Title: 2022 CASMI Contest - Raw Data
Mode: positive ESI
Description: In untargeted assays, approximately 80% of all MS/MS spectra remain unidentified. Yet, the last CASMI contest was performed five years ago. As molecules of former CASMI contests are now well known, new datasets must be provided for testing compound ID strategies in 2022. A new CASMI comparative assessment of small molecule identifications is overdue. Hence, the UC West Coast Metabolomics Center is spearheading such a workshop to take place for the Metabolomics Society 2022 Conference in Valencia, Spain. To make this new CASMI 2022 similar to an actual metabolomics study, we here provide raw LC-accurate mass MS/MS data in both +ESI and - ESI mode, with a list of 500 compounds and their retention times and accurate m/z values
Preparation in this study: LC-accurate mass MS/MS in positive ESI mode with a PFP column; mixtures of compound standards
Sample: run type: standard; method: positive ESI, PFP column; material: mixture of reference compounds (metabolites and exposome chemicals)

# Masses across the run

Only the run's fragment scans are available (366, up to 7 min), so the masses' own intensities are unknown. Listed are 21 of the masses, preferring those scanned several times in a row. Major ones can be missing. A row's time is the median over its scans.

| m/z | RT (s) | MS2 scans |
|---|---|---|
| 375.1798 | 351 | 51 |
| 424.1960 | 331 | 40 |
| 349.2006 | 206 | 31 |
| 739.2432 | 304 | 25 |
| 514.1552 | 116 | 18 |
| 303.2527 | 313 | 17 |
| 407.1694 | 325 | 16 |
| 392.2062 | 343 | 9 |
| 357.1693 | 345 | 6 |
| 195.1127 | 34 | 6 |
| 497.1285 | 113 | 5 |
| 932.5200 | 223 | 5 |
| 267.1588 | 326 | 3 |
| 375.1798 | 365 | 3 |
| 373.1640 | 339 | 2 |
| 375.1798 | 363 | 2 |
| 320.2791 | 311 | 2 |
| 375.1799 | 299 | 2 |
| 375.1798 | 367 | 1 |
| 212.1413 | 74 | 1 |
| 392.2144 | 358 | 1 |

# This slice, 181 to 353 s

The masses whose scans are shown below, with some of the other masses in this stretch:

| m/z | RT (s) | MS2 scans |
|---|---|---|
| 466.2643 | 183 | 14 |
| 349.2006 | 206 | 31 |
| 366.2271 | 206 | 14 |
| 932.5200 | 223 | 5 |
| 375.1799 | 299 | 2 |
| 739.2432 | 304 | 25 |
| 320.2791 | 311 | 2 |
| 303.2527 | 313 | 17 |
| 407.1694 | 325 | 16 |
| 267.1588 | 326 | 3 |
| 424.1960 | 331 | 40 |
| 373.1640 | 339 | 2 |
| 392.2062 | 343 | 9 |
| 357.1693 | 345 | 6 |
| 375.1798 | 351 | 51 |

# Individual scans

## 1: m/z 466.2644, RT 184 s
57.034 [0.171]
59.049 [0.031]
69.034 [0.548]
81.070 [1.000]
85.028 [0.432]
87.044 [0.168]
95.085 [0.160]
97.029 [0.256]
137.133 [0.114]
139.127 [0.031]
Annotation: Ion C21H40NO10+, likely [M+NH4]+ of C21H36O10; structure open. Confidence 0.98. Class: Prenol lipids.
Chance of each structure for C21H36O10 [M+NH4]+: CC1(C)C2CCC1(C)C(OC1OC(COC3OCC(O)(CO)C3O)C(O)C(O)C1O)C2 (35%) | Acuminoside, CC(C)=CCCC(C)=CCOC1OC(COC2OCC(O)(CO)C2O)C(O)C(O)C1O (7%) | CC1(C)C2CCC(COC3OC(COC4OCC(O)(CO)C4O)C(O)C(O)C3O)C1C2 (4%) | CC1=CCC(CCOC2OC(COC3OCC(O)(CO)C3O)C(O)C(O)C2O)C1(C)C (3%) | not listed (51%)
Fragment ions: 57.034 = C3H5O+ | 69.034 = C4H5O+ | 81.070 = C6H9+ | 85.028 = C4H5O2+ | 87.044 = C4H7O2+ | 95.085 = C7H11+ | 97.029 = C5H5O2+ | 137.133 = C10H17+

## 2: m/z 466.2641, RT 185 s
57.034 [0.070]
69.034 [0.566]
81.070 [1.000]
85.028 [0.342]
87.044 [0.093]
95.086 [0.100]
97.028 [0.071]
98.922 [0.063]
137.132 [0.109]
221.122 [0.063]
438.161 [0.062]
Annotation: Ion C21H40NO10+, likely [M+NH4]+ of C21H36O10; structure open. Confidence 0.98. Class: Prenol lipids.
Chance of each structure for C21H36O10 [M+NH4]+: CC1(C)C2CCC1(C)C(OC1OC(COC3OCC(O)(CO)C3O)C(O)C(O)C1O)C2 (35%) | Acuminoside, CC(C)=CCCC(C)=CCOC1OC(COC2OCC(O)(CO)C2O)C(O)C(O)C1O (7%) | CC1(C)C2CCC(COC3OC(COC4OCC(O)(CO)C4O)C(O)C(O)C3O)C1C2 (4%) | CC1=CCC(CCOC2OC(COC3OCC(O)(CO)C3O)C(O)C(O)C2O)C1(C)C (3%) | not listed (51%)
Fragment ions: 57.034 = C3H5O+ | 69.034 = C4H5O+ | 81.070 = C6H9+ | 85.028 = C4H5O2+ | 87.044 = C4H7O2+ | 95.086 = C7H11+ | 97.028 = C5H5O2+ | 137.132 = C10H17+

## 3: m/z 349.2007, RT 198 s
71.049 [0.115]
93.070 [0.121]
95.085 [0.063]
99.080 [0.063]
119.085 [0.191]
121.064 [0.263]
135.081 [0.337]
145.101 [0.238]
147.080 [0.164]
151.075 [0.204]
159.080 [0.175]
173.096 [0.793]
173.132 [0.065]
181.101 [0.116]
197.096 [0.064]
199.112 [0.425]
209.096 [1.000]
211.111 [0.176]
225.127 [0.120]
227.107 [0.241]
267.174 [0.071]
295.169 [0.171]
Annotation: Ion C20H29O5+, likely [M+H]+ of C20H28O5; structure open. Confidence 0.91.
Fragment ions: 71.049 = C4H7O+ | 93.070 = C7H9+ | 95.085 = C7H11+ | 99.080 = C6H11O+ | 119.085 = C9H11+ | 121.064 = C8H9O+ | 135.081 = C9H11O+ | 145.101 = C11H13+ | 147.080 = C10H11O+ | 151.075 = C9H11O2+ | 159.080 = C11H11O+ | 173.096 = C12H13O+ | 173.132 = C13H17+ | 181.101 = C14H13+ | 199.112 = C14H15O+ | 267.174 = C19H23O+ | 295.169 = C20H23O2+ (loss of 3 H2O)

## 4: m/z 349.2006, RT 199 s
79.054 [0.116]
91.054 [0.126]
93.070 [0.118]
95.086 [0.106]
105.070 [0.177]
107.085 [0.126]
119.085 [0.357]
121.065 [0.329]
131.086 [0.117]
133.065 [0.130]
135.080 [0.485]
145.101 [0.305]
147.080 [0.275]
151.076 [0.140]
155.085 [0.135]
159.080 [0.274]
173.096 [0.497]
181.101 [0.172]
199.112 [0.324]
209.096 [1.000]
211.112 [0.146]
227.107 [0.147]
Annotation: Ion C20H29O5+, likely [M+H]+ of C20H28O5; structure open. Confidence 0.96.
Fragment ions: 79.054 = C6H7+ | 91.054 = C7H7+ | 93.070 = C7H9+ | 95.086 = C7H11+ | 105.070 = C8H9+ | 107.085 = C8H11+ | 119.085 = C9H11+ | 121.065 = C8H9O+ | 131.086 = C10H11+ | 133.065 = C9H9O+ | 135.080 = C9H11O+ | 145.101 = C11H13+ | 147.080 = C10H11O+ | 151.076 = C9H11O2+ | 155.085 = C12H11+ | 159.080 = C11H11O+ | 173.096 = C12H13O+ | 181.101 = C14H13+ | 199.112 = C14H15O+

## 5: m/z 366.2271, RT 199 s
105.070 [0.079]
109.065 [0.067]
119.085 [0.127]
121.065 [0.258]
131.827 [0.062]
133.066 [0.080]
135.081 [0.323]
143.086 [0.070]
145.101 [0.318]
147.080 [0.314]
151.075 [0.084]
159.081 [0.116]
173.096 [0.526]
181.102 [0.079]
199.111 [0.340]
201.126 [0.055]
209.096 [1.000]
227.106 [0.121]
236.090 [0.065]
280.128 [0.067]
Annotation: Comes out with scan 3, and together they fit one molecule, C20H28O5, as [M+H]+ there and [M+NH4]+ here. The ion is then C20H32NO5+.
Fragment ions: 105.070 = C8H9+ | 109.065 = C7H9O+ | 119.085 = C9H11+ | 121.065 = C8H9O+ | 133.066 = C9H9O+ | 135.081 = C9H11O+ | 143.086 = C11H11+ | 145.101 = C11H13+ | 147.080 = C10H11O+ | 151.075 = C9H11O2+ | 159.081 = C11H11O+ | 173.096 = C12H13O+ | 181.102 = C14H13+ | 199.111 = C14H15O+

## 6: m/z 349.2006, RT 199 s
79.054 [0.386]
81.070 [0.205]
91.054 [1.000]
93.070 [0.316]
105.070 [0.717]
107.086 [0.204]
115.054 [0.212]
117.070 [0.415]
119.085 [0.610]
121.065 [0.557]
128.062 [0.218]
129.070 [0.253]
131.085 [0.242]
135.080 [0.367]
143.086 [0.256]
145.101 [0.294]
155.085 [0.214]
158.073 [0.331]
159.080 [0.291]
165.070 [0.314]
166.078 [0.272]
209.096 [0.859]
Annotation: Ion C20H29O5+, likely [M+H]+ of C20H28O5; structure open. Confidence 0.98.
Fragment ions: 79.054 = C6H7+ | 81.070 = C6H9+ | 91.054 = C7H7+ | 93.070 = C7H9+ | 105.070 = C8H9+ | 107.086 = C8H11+ | 115.054 = C9H7+ | 117.070 = C9H9+ | 119.085 = C9H11+ | 121.065 = C8H9O+ | 128.062 = C10H8+• | 129.070 = C10H9+ | 131.085 = C10H11+ | 135.080 = C9H11O+ | 143.086 = C11H11+ | 145.101 = C11H13+ | 155.085 = C12H11+ | 158.073 = C11H10O+• | 159.080 = C11H11O+ | 165.070 = C13H9+ | 166.078 = C13H10+•

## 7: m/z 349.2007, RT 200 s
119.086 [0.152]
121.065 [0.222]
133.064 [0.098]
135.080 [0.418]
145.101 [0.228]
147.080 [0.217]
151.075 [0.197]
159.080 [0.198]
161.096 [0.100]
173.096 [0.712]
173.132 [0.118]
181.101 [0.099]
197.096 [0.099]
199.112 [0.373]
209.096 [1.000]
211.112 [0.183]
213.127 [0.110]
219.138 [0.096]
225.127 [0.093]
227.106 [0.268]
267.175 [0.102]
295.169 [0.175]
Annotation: Ion C20H29O5+, likely [M+H]+ of C20H28O5; structure open. Confidence 0.92.
Fragment ions: 119.086 = C9H11+ | 121.065 = C8H9O+ | 133.064 = C9H9O+ | 135.080 = C9H11O+ | 145.101 = C11H13+ | 147.080 = C10H11O+ | 151.075 = C9H11O2+ | 159.080 = C11H11O+ | 161.096 = C11H13O+ | 173.096 = C12H13O+ | 173.132 = C13H17+ | 181.101 = C14H13+ | 199.112 = C14H15O+ | 213.127 = C15H17O+ | 219.138 = C14H19O2+ | 295.169 = C20H23O2+ (loss of 3 H2O)

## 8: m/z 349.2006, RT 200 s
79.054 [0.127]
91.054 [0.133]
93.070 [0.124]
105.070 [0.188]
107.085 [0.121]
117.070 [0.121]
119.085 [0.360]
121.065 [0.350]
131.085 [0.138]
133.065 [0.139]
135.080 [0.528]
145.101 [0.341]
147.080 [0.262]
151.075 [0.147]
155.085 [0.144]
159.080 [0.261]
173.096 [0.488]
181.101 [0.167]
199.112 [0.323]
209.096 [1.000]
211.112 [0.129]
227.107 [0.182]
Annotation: Ion C20H29O5+, likely [M+H]+ of C20H28O5; structure open. Confidence 0.96.
Fragment ions: 79.054 = C6H7+ | 91.054 = C7H7+ | 93.070 = C7H9+ | 105.070 = C8H9+ | 107.085 = C8H11+ | 117.070 = C9H9+ | 119.085 = C9H11+ | 121.065 = C8H9O+ | 131.085 = C10H11+ | 133.065 = C9H9O+ | 135.080 = C9H11O+ | 145.101 = C11H13+ | 147.080 = C10H11O+ | 151.075 = C9H11O2+ | 155.085 = C12H11+ | 159.080 = C11H11O+ | 173.096 = C12H13O+ | 181.101 = C14H13+ | 199.112 = C14H15O+

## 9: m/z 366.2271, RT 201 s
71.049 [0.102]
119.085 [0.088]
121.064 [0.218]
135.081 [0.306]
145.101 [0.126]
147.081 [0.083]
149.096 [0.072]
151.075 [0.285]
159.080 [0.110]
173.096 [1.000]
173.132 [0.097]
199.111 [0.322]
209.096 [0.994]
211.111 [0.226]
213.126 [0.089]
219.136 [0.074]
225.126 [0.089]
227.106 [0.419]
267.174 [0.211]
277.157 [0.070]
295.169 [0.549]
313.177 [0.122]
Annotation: Appears at about the same time as scan 3, and the two masses fit one molecule, C20H28O5, as [M+H]+ there and [M+NH4]+ here. That would make the ion C20H32NO5+.
Chance of each structure for C20H28O5 [M+NH4]+: CC(=CCCc1ccoc1)C1CC=C(CCC(O)C(C)(C)O)C(=O)O1 (in silico) (15%) | not listed (85%)
Fragment ions: 71.049 = C4H7O+ | 119.085 = C9H11+ | 121.064 = C8H9O+ | 135.081 = C9H11O+ | 145.101 = C11H13+ | 147.081 = C10H11O+ | 149.096 = C10H13O+ | 151.075 = C9H11O2+ | 159.080 = C11H11O+ | 173.096 = C12H13O+ | 173.132 = C13H17+ | 199.111 = C14H15O+ | 267.174 = C19H23O+ | 295.169 = C20H23O2+

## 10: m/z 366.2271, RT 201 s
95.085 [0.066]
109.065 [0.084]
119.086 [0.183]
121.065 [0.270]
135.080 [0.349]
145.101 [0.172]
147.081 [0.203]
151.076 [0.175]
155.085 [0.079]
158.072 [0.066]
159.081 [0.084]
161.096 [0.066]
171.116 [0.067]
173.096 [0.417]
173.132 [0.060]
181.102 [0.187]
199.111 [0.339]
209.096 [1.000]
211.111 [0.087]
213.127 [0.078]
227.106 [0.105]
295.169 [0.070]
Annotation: Appears at about the same time as scan 3, and the two masses fit one molecule, C20H28O5, as [M+H]+ there and [M+NH4]+ here. The ion is then C20H32NO5+.
Fragment ions: 95.085 = C7H11+ | 109.065 = C7H9O+ | 119.086 = C9H11+ | 121.065 = C8H9O+ | 135.080 = C9H11O+ | 145.101 = C11H13+ | 147.081 = C10H11O+ | 151.076 = C9H11O2+ | 155.085 = C12H11+ | 159.081 = C11H11O+ | 161.096 = C11H13O+ | 171.116 = C13H15+ | 173.096 = C12H13O+ | 173.132 = C13H17+ | 181.102 = C14H13+ | 199.111 = C14H15O+ | 295.169 = C20H23O2+

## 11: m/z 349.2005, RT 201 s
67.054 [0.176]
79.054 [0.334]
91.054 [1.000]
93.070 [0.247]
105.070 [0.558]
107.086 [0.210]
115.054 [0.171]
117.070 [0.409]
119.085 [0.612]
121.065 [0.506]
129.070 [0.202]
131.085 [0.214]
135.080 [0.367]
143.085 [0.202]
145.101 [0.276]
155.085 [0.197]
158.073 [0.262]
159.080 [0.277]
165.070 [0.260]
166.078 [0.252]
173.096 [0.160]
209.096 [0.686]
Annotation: Ion C20H29O5+, likely [M+H]+ of C20H28O5; structure open. Confidence 0.98.
Fragment ions: 67.054 = C5H7+ | 79.054 = C6H7+ | 91.054 = C7H7+ | 93.070 = C7H9+ | 105.070 = C8H9+ | 107.086 = C8H11+ | 115.054 = C9H7+ | 117.070 = C9H9+ | 119.085 = C9H11+ | 121.065 = C8H9O+ | 129.070 = C10H9+ | 131.085 = C10H11+ | 135.080 = C9H11O+ | 143.085 = C11H11+ | 145.101 = C11H13+ | 155.085 = C12H11+ | 158.073 = C11H10O+• | 159.080 = C11H11O+ | 165.070 = C13H9+ | 166.078 = C13H10+• | 173.096 = C12H13O+

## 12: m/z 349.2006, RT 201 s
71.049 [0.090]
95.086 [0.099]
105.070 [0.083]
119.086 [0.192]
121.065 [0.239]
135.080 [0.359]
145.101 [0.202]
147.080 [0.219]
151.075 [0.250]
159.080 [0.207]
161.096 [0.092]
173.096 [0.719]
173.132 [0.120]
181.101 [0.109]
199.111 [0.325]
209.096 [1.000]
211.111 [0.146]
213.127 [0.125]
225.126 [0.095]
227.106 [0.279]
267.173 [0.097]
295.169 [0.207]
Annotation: Ion C20H29O5+, likely [M+H]+ of C20H28O5; structure open. Confidence 0.92.
Fragment ions: 71.049 = C4H7O+ | 95.086 = C7H11+ | 105.070 = C8H9+ | 119.086 = C9H11+ | 121.065 = C8H9O+ | 135.080 = C9H11O+ | 145.101 = C11H13+ | 147.080 = C10H11O+ | 151.075 = C9H11O2+ | 159.080 = C11H11O+ | 161.096 = C11H13O+ | 173.096 = C12H13O+ | 173.132 = C13H17+ | 181.101 = C14H13+ | 199.111 = C14H15O+ | 213.127 = C15H17O+ | 295.169 = C20H23O2+ (loss of 3 H2O)

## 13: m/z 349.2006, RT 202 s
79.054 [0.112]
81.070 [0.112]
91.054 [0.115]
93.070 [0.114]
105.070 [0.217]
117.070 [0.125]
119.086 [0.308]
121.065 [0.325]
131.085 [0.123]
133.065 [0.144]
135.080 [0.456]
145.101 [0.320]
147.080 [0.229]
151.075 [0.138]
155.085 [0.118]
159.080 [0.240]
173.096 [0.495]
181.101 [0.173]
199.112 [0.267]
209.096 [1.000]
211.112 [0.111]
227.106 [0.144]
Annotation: Ion C20H29O5+, likely [M+H]+ of C20H28O5; structure open. Confidence 0.96.
Fragment ions: 79.054 = C6H7+ | 81.070 = C6H9+ | 91.054 = C7H7+ | 93.070 = C7H9+ | 105.070 = C8H9+ | 117.070 = C9H9+ | 119.086 = C9H11+ | 121.065 = C8H9O+ | 131.085 = C10H11+ | 133.065 = C9H9O+ | 135.080 = C9H11O+ | 145.101 = C11H13+ | 147.080 = C10H11O+ | 151.075 = C9H11O2+ | 155.085 = C12H11+ | 159.080 = C11H11O+ | 173.096 = C12H13O+ | 181.101 = C14H13+ | 199.112 = C14H15O+

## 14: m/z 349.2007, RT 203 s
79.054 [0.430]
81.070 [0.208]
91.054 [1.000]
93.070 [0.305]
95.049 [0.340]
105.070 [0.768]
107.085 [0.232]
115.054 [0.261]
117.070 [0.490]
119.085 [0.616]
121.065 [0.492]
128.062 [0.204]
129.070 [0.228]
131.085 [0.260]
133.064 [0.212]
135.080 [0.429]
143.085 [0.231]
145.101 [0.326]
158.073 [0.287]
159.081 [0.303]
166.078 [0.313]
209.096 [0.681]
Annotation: Ion C20H29O5+, likely [M+H]+ of C20H28O5; structure open. Confidence 0.98.
Fragment ions: 79.054 = C6H7+ | 81.070 = C6H9+ | 91.054 = C7H7+ | 93.070 = C7H9+ | 95.049 = C6H7O+ | 105.070 = C8H9+ | 107.085 = C8H11+ | 115.054 = C9H7+ | 117.070 = C9H9+ | 119.085 = C9H11+ | 121.065 = C8H9O+ | 128.062 = C10H8+• | 129.070 = C10H9+ | 131.085 = C10H11+ | 133.064 = C9H9O+ | 135.080 = C9H11O+ | 143.085 = C11H11+ | 145.101 = C11H13+ | 158.073 = C11H10O+• | 159.081 = C11H11O+ | 166.078 = C13H10+•

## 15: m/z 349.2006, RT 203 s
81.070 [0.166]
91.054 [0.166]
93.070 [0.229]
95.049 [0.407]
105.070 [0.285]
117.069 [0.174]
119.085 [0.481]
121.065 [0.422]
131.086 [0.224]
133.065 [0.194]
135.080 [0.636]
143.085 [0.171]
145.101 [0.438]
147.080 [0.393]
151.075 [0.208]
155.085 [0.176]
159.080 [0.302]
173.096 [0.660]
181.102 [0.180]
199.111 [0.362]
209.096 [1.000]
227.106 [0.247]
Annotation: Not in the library, but it fragments like prednisolone (CC12C=CC(=O)C=C1CCC1C2C(O)CC2(C)C1CCC2(O)C(=O)CO) offset by -12.0000 = -C. Likely C20H28O5, observed as [M+H]+. The formula is firmer than the structure.
Fragment ions: 81.070 = C6H9+ | 91.054 = C7H7+ | 93.070 = C7H9+ | 95.049 = C6H7O+ | 105.070 = C8H9+ | 117.069 = C9H9+ | 119.085 = C9H11+ | 121.065 = C8H9O+ | 131.086 = C10H11+ | 133.065 = C9H9O+ | 135.080 = C9H11O+ | 143.085 = C11H11+ | 145.101 = C11H13+ | 147.080 = C10H11O+ | 155.085 = C12H11+ | 159.080 = C11H11O+ | 173.096 = C12H13O+ | 199.111 = C14H15O+

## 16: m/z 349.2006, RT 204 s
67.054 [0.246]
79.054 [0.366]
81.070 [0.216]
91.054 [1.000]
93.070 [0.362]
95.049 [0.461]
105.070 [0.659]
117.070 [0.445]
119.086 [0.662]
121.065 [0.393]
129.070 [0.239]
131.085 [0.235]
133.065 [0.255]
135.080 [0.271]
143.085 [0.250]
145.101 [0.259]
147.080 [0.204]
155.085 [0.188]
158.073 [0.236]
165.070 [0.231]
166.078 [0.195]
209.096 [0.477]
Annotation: Ion C20H29O5+, likely [M+H]+ of C20H28O5; structure open. Confidence 0.98.
Fragment ions: 67.054 = C5H7+ | 79.054 = C6H7+ | 81.070 = C6H9+ | 91.054 = C7H7+ | 93.070 = C7H9+ | 95.049 = C6H7O+ | 105.070 = C8H9+ | 117.070 = C9H9+ | 119.086 = C9H11+ | 121.065 = C8H9O+ | 129.070 = C10H9+ | 131.085 = C10H11+ | 133.065 = C9H9O+ | 135.080 = C9H11O+ | 143.085 = C11H11+ | 145.101 = C11H13+ | 147.080 = C10H11O+ | 155.085 = C12H11+ | 158.073 = C11H10O+• | 165.070 = C13H9+ | 166.078 = C13H10+•

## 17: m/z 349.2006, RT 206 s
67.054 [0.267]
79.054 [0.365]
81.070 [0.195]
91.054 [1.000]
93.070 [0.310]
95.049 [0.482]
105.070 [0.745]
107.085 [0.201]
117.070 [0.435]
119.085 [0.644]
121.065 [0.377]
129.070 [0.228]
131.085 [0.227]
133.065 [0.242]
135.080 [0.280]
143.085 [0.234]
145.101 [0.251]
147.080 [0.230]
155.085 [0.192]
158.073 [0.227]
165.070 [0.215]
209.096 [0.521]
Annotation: Ion C20H29O5+, likely [M+H]+ of C20H28O5; structure open. Confidence 0.98.
Fragment ions: 67.054 = C5H7+ | 79.054 = C6H7+ | 81.070 = C6H9+ | 91.054 = C7H7+ | 93.070 = C7H9+ | 95.049 = C6H7O+ | 105.070 = C8H9+ | 107.085 = C8H11+ | 117.070 = C9H9+ | 119.085 = C9H11+ | 121.065 = C8H9O+ | 129.070 = C10H9+ | 131.085 = C10H11+ | 133.065 = C9H9O+ | 135.080 = C9H11O+ | 143.085 = C11H11+ | 145.101 = C11H13+ | 147.080 = C10H11O+ | 155.085 = C12H11+ | 158.073 = C11H10O+• | 165.070 = C13H9+

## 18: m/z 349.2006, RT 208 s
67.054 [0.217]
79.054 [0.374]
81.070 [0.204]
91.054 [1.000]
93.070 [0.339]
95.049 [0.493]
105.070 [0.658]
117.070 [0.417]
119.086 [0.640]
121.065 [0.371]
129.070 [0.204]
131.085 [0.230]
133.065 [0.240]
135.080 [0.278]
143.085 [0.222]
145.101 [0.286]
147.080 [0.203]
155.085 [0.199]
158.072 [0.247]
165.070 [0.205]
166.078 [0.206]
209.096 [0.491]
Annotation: Ion C20H29O5+, likely [M+H]+ of C20H28O5; structure open. Confidence 0.98.
Fragment ions: 67.054 = C5H7+ | 79.054 = C6H7+ | 81.070 = C6H9+ | 91.054 = C7H7+ | 93.070 = C7H9+ | 95.049 = C6H7O+ | 105.070 = C8H9+ | 117.070 = C9H9+ | 119.086 = C9H11+ | 121.065 = C8H9O+ | 129.070 = C10H9+ | 131.085 = C10H11+ | 133.065 = C9H9O+ | 135.080 = C9H11O+ | 143.085 = C11H11+ | 145.101 = C11H13+ | 147.080 = C10H11O+ | 155.085 = C12H11+ | 158.072 = C11H10O+• | 165.070 = C13H9+ | 166.078 = C13H10+•

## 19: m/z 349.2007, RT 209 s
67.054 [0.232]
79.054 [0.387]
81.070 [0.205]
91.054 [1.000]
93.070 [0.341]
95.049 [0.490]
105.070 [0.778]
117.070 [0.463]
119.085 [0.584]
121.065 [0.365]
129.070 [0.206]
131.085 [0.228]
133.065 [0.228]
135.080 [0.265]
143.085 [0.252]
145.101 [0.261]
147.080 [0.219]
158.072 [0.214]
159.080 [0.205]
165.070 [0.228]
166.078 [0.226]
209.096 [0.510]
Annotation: Ion C20H29O5+, likely [M+H]+ of C20H28O5; structure open. Confidence 0.98.
Fragment ions: 67.054 = C5H7+ | 79.054 = C6H7+ | 81.070 = C6H9+ | 91.054 = C7H7+ | 93.070 = C7H9+ | 95.049 = C6H7O+ | 105.070 = C8H9+ | 117.070 = C9H9+ | 119.085 = C9H11+ | 121.065 = C8H9O+ | 129.070 = C10H9+ | 131.085 = C10H11+ | 133.065 = C9H9O+ | 135.080 = C9H11O+ | 143.085 = C11H11+ | 145.101 = C11H13+ | 147.080 = C10H11O+ | 158.072 = C11H10O+• | 159.080 = C11H11O+ | 165.070 = C13H9+ | 166.078 = C13H10+•

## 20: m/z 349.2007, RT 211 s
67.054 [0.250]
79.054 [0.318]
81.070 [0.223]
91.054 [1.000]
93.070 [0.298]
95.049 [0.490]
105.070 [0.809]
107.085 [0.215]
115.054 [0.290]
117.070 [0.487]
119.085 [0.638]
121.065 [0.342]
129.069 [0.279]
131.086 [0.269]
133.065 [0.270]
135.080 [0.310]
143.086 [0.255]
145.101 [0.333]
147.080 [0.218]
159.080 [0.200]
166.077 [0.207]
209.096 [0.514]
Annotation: Ion C20H29O5+, likely [M+H]+ of C20H28O5; structure open. Confidence 0.98.
Fragment ions: 67.054 = C5H7+ | 79.054 = C6H7+ | 81.070 = C6H9+ | 91.054 = C7H7+ | 93.070 = C7H9+ | 95.049 = C6H7O+ | 105.070 = C8H9+ | 107.085 = C8H11+ | 115.054 = C9H7+ | 117.070 = C9H9+ | 119.085 = C9H11+ | 121.065 = C8H9O+ | 129.069 = C10H9+ | 131.086 = C10H11+ | 133.065 = C9H9O+ | 135.080 = C9H11O+ | 143.086 = C11H11+ | 145.101 = C11H13+ | 147.080 = C10H11O+ | 159.080 = C11H11O+ | 166.077 = C13H10+•

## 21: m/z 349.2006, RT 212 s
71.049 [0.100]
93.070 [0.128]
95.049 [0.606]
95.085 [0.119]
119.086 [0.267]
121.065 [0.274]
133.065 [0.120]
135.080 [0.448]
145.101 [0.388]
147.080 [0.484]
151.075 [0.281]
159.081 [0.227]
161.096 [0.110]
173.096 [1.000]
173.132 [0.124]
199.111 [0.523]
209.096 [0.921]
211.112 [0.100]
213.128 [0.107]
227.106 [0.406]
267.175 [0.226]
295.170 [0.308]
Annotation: Ion C20H29O5+, likely [M+H]+ of C20H28O5; structure open. Confidence 0.93.
Fragment ions: 71.049 = C4H7O+ | 93.070 = C7H9+ | 95.049 = C6H7O+ | 95.085 = C7H11+ | 119.086 = C9H11+ | 121.065 = C8H9O+ | 133.065 = C9H9O+ | 135.080 = C9H11O+ | 145.101 = C11H13+ | 147.080 = C10H11O+ | 151.075 = C9H11O2+ | 159.081 = C11H11O+ | 161.096 = C11H13O+ | 173.096 = C12H13O+ | 173.132 = C13H17+ | 199.111 = C14H15O+ | 213.128 = C15H17O+ | 295.170 = C20H23O2+ (loss of 3 H2O)

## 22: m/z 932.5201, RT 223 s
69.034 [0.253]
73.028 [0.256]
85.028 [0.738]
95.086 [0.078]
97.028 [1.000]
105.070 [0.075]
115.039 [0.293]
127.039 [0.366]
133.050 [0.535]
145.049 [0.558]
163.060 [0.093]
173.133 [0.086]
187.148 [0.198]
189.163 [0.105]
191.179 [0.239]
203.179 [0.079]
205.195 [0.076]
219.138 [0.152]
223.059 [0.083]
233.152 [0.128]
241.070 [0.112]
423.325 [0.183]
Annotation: Ion C46H78NO18+, likely [M+NH4]+ of C46H74O18; structure open. Confidence 0.98. Class: Prenol lipids.
Fragment ions: 69.034 = C4H5O+ | 73.028 = C3H5O2+ | 85.028 = C4H5O2+ | 95.086 = C7H11+ | 97.028 = C5H5O2+ | 105.070 = C8H9+ | 115.039 = C5H7O3+ | 127.039 = C6H7O3+ | 133.050 = C5H9O4+ | 145.049 = C6H9O4+ | 163.060 = C6H11O5+ | 173.133 = C13H17+ | 187.148 = C14H19+ | 189.163 = C14H21+ | 191.179 = C14H23+ | 203.179 = C15H23+ | 205.195 = C15H25+ | 219.138 = C14H19O2+ | 223.059 = C11H11O5+ | 241.070 = C11H13O6+ | 423.325 = C29H43O2+

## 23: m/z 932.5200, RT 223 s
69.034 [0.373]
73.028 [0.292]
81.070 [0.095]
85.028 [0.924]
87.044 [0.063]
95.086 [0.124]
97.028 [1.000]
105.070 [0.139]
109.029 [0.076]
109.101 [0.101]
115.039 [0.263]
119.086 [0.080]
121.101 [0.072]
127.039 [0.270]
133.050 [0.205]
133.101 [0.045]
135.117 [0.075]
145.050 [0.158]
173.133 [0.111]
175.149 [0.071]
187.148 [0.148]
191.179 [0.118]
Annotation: Ion C46H78NO18+, likely [M+NH4]+ of C46H74O18; structure open. Confidence 0.98. Class: Prenol lipids.
Fragment ions: 69.034 = C4H5O+ | 73.028 = C3H5O2+ | 81.070 = C6H9+ | 85.028 = C4H5O2+ | 87.044 = C4H7O2+ | 95.086 = C7H11+ | 97.028 = C5H5O2+ | 105.070 = C8H9+ | 109.029 = C6H5O2+ | 109.101 = C8H13+ | 115.039 = C5H7O3+ | 119.086 = C9H11+ | 121.101 = C9H13+ | 127.039 = C6H7O3+ | 133.050 = C5H9O4+ | 133.101 = C10H13+ | 135.117 = C10H15+ | 145.050 = C6H9O4+ | 173.133 = C13H17+ | 175.149 = C13H19+ | 187.148 = C14H19+ | 191.179 = C14H23+

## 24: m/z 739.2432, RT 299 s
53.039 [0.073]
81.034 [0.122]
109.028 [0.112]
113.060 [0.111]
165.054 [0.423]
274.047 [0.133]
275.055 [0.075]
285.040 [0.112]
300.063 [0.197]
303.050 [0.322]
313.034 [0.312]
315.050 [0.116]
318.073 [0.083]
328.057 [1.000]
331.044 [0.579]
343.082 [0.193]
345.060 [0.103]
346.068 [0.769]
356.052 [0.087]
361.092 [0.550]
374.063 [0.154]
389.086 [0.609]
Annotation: Composition C34H43O18+; not identified further. Confidence 0.94.
Fragment ions: 53.039 = C4H5+ | 81.034 = C5H5O+ | 109.028 = C6H5O2+ | 113.060 = C6H9O2+ | 165.054 = C9H9O3+ | 274.047 = C14H10O6+• | 275.055 = C14H11O6+ | 285.040 = C15H9O6+ | 300.063 = C16H12O6+• | 303.050 = C15H11O7+ | 313.034 = C16H9O7+ | 315.050 = C16H11O7+ | 328.057 = C17H12O7+• | 331.044 = C16H11O8+ | 343.082 = C18H15O7+ | 345.060 = C17H13O8+ | 346.068 = C17H14O8+• | 361.092 = C18H17O8+ | 374.063 = C18H14O9+• | 389.086 = C19H17O9+

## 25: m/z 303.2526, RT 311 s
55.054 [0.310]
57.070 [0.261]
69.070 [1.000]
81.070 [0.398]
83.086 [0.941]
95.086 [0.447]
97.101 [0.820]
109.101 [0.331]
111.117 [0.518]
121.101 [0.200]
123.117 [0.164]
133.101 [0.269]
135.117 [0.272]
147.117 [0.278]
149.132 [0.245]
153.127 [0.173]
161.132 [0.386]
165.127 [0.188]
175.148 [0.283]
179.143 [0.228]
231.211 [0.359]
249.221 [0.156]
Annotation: Ion C17H35O4+, likely [M+H]+ of C17H34O4; structure open. Confidence 0.98.
Fragment ions: 55.054 = C4H7+ | 57.070 = C4H9+ | 69.070 = C5H9+ | 81.070 = C6H9+ | 83.086 = C6H11+ | 95.086 = C7H11+ | 97.101 = C7H13+ | 109.101 = C8H13+ | 111.117 = C8H15+ | 121.101 = C9H13+ | 123.117 = C9H15+ | 133.101 = C10H13+ | 135.117 = C10H15+ | 147.117 = C11H15+ | 149.132 = C11H17+ | 153.127 = C10H17O+ | 161.132 = C12H17+ | 165.127 = C11H17O+ | 231.211 = C17H27+ | 249.221 = C17H29O+ (loss of 3 H2O)

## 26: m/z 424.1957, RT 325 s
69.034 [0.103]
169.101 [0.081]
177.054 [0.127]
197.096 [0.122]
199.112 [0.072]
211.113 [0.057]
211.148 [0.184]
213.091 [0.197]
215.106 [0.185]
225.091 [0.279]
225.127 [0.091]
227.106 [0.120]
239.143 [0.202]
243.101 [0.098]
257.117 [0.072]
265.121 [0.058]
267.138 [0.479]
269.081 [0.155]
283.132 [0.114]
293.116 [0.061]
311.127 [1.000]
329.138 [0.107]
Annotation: Ion C21H30NO8+, likely [M+NH4]+ of C21H26O8; structure open. Confidence 0.98.
Fragment ions: 69.034 = C4H5O+ | 169.101 = C13H13+ | 177.054 = C10H9O3+ | 197.096 = C14H13O+ | 199.112 = C14H15O+ | 211.148 = C16H19+ | 213.091 = C14H13O2+ | 215.106 = C14H15O2+ | 225.091 = C15H13O2+ | 225.127 = C16H17O+ | 227.106 = C15H15O2+ | 239.143 = C17H19O+ | 243.101 = C15H15O3+ | 257.117 = C16H17O3+ | 267.138 = C18H19O2+ | 283.132 = C18H19O3+ | 293.116 = C19H17O3+ | 311.127 = C19H19O4+ | 329.138 = C19H21O5+

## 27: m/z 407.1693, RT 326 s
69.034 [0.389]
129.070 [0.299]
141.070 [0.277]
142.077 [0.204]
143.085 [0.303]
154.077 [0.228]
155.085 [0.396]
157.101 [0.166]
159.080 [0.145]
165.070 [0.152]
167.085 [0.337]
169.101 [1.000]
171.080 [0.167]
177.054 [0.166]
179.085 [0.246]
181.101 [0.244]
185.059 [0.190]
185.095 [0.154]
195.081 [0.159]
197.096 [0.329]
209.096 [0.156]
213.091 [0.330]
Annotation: Ion C21H27O8+, likely [M+H]+ of C21H26O8; structure open. Confidence 0.83.
Fragment ions: 69.034 = C4H5O+ | 129.070 = C10H9+ | 141.070 = C11H9+ | 142.077 = C11H10+• | 143.085 = C11H11+ | 154.077 = C12H10+• | 155.085 = C12H11+ | 157.101 = C12H13+ | 159.080 = C11H11O+ | 165.070 = C13H9+ | 167.085 = C13H11+ | 169.101 = C13H13+ | 171.080 = C12H11O+ | 177.054 = C10H9O3+ | 179.085 = C14H11+ | 181.101 = C14H13+ | 185.059 = C12H9O2+ | 185.095 = C13H13O+ | 195.081 = C14H11O+ | 197.096 = C14H13O+ | 209.096 = C15H13O+ | 213.091 = C14H13O2+

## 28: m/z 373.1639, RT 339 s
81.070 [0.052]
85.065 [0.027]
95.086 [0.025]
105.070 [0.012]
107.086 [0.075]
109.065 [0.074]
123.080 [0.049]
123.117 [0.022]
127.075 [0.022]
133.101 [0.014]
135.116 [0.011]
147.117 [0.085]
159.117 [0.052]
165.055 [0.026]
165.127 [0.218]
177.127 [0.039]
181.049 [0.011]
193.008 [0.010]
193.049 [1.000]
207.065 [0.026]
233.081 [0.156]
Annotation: Composition C21H25O6+; not identified further. Confidence 0.91. Class: Prenol lipids.
Fragment ions: 81.070 = C6H9+ | 107.086 = C8H11+ | 109.065 = C7H9O+ | 123.080 = C8H11O+ | 147.117 = C11H15+ | 159.117 = C12H15+ | 165.127 = C11H17O+ | 193.049 = C10H9O4+ | 233.081 = C13H13O4+

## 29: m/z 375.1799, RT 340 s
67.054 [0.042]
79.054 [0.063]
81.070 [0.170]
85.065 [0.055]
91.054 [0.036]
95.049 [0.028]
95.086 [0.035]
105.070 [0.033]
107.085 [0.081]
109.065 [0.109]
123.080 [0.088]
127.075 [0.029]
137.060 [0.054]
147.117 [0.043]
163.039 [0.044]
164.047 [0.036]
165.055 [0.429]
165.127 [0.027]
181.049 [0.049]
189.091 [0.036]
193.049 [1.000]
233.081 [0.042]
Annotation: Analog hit: 6-O-Desmethyl-mycophenolic acid | CC(=CCc1c(O)c(C)c2c(c1O)C(=O)OC2)CCC(=O)O | [M+H]+ | delta +68.0626 | +C5H8. Formula C21H26O6, [M+H]+. Treat the relationship as a lead only.
Fragment ions: 67.054 = C5H7+ | 79.054 = C6H7+ | 81.070 = C6H9+ | 91.054 = C7H7+ | 95.049 = C6H7O+ | 105.070 = C8H9+ | 109.065 = C7H9O+ | 123.080 = C8H11O+ | 137.060 = C8H9O2+ | 147.117 = C11H15+ | 163.039 = C9H7O3+ | 165.055 = C9H9O3+ | 165.127 = C11H17O+ | 181.049 = C9H9O4+ | 193.049 = C10H9O4+

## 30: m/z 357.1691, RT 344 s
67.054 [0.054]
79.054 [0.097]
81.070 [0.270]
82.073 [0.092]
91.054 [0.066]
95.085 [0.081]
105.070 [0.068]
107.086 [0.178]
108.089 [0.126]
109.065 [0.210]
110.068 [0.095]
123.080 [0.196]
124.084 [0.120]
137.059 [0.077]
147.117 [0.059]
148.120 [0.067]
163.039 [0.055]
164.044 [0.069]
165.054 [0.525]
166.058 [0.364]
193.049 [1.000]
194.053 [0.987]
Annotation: Composition C21H25O5+; not identified further. This ion alone may not settle the call. Confidence 0.98.
Fragment ions: 67.054 = C5H7+ | 79.054 = C6H7+ | 81.070 = C6H9+ | 91.054 = C7H7+ | 95.085 = C7H11+ | 105.070 = C8H9+ | 107.086 = C8H11+ | 109.065 = C7H9O+ | 123.080 = C8H11O+ | 137.059 = C8H9O2+ | 147.117 = C11H15+ | 163.039 = C9H7O3+ | 165.054 = C9H9O3+ | 193.049 = C10H9O4+

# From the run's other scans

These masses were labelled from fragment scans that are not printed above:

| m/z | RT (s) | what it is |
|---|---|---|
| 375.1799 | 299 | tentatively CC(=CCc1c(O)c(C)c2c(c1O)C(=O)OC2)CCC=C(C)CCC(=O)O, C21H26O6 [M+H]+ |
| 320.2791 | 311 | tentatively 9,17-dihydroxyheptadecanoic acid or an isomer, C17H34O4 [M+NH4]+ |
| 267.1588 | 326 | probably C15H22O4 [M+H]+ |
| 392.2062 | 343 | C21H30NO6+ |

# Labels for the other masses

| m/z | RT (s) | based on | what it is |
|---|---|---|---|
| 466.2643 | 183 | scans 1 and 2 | probably C21H36O10 [M+NH4]+ |
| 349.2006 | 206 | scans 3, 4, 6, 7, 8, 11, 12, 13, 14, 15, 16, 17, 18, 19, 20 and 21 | probably C20H28O5 [M+H]+ |
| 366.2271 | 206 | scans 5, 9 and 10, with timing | probably [M+NH4]+ of the molecule that gives 349.2006 (C20H28O5) |
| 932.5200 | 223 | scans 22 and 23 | probably C46H74O18 [M+NH4]+ |
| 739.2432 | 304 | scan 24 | C34H43O18+ |
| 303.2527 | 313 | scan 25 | probably C17H34O4 [M+H]+ |
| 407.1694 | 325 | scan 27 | probably C21H26O8 [M+H]+ |
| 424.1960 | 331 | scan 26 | probably C21H26O8 [M+NH4]+ |
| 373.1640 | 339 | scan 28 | C21H25O6+ |
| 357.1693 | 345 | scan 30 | probably C21H25O5+ |
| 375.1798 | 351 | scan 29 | probably C21H26O6 [M+H]+ |

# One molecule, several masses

- At 206 s, 2 masses probably come from one molecule, C20H28O5: 349.2006 [M+H]+ and 366.2271 [M+NH4]+.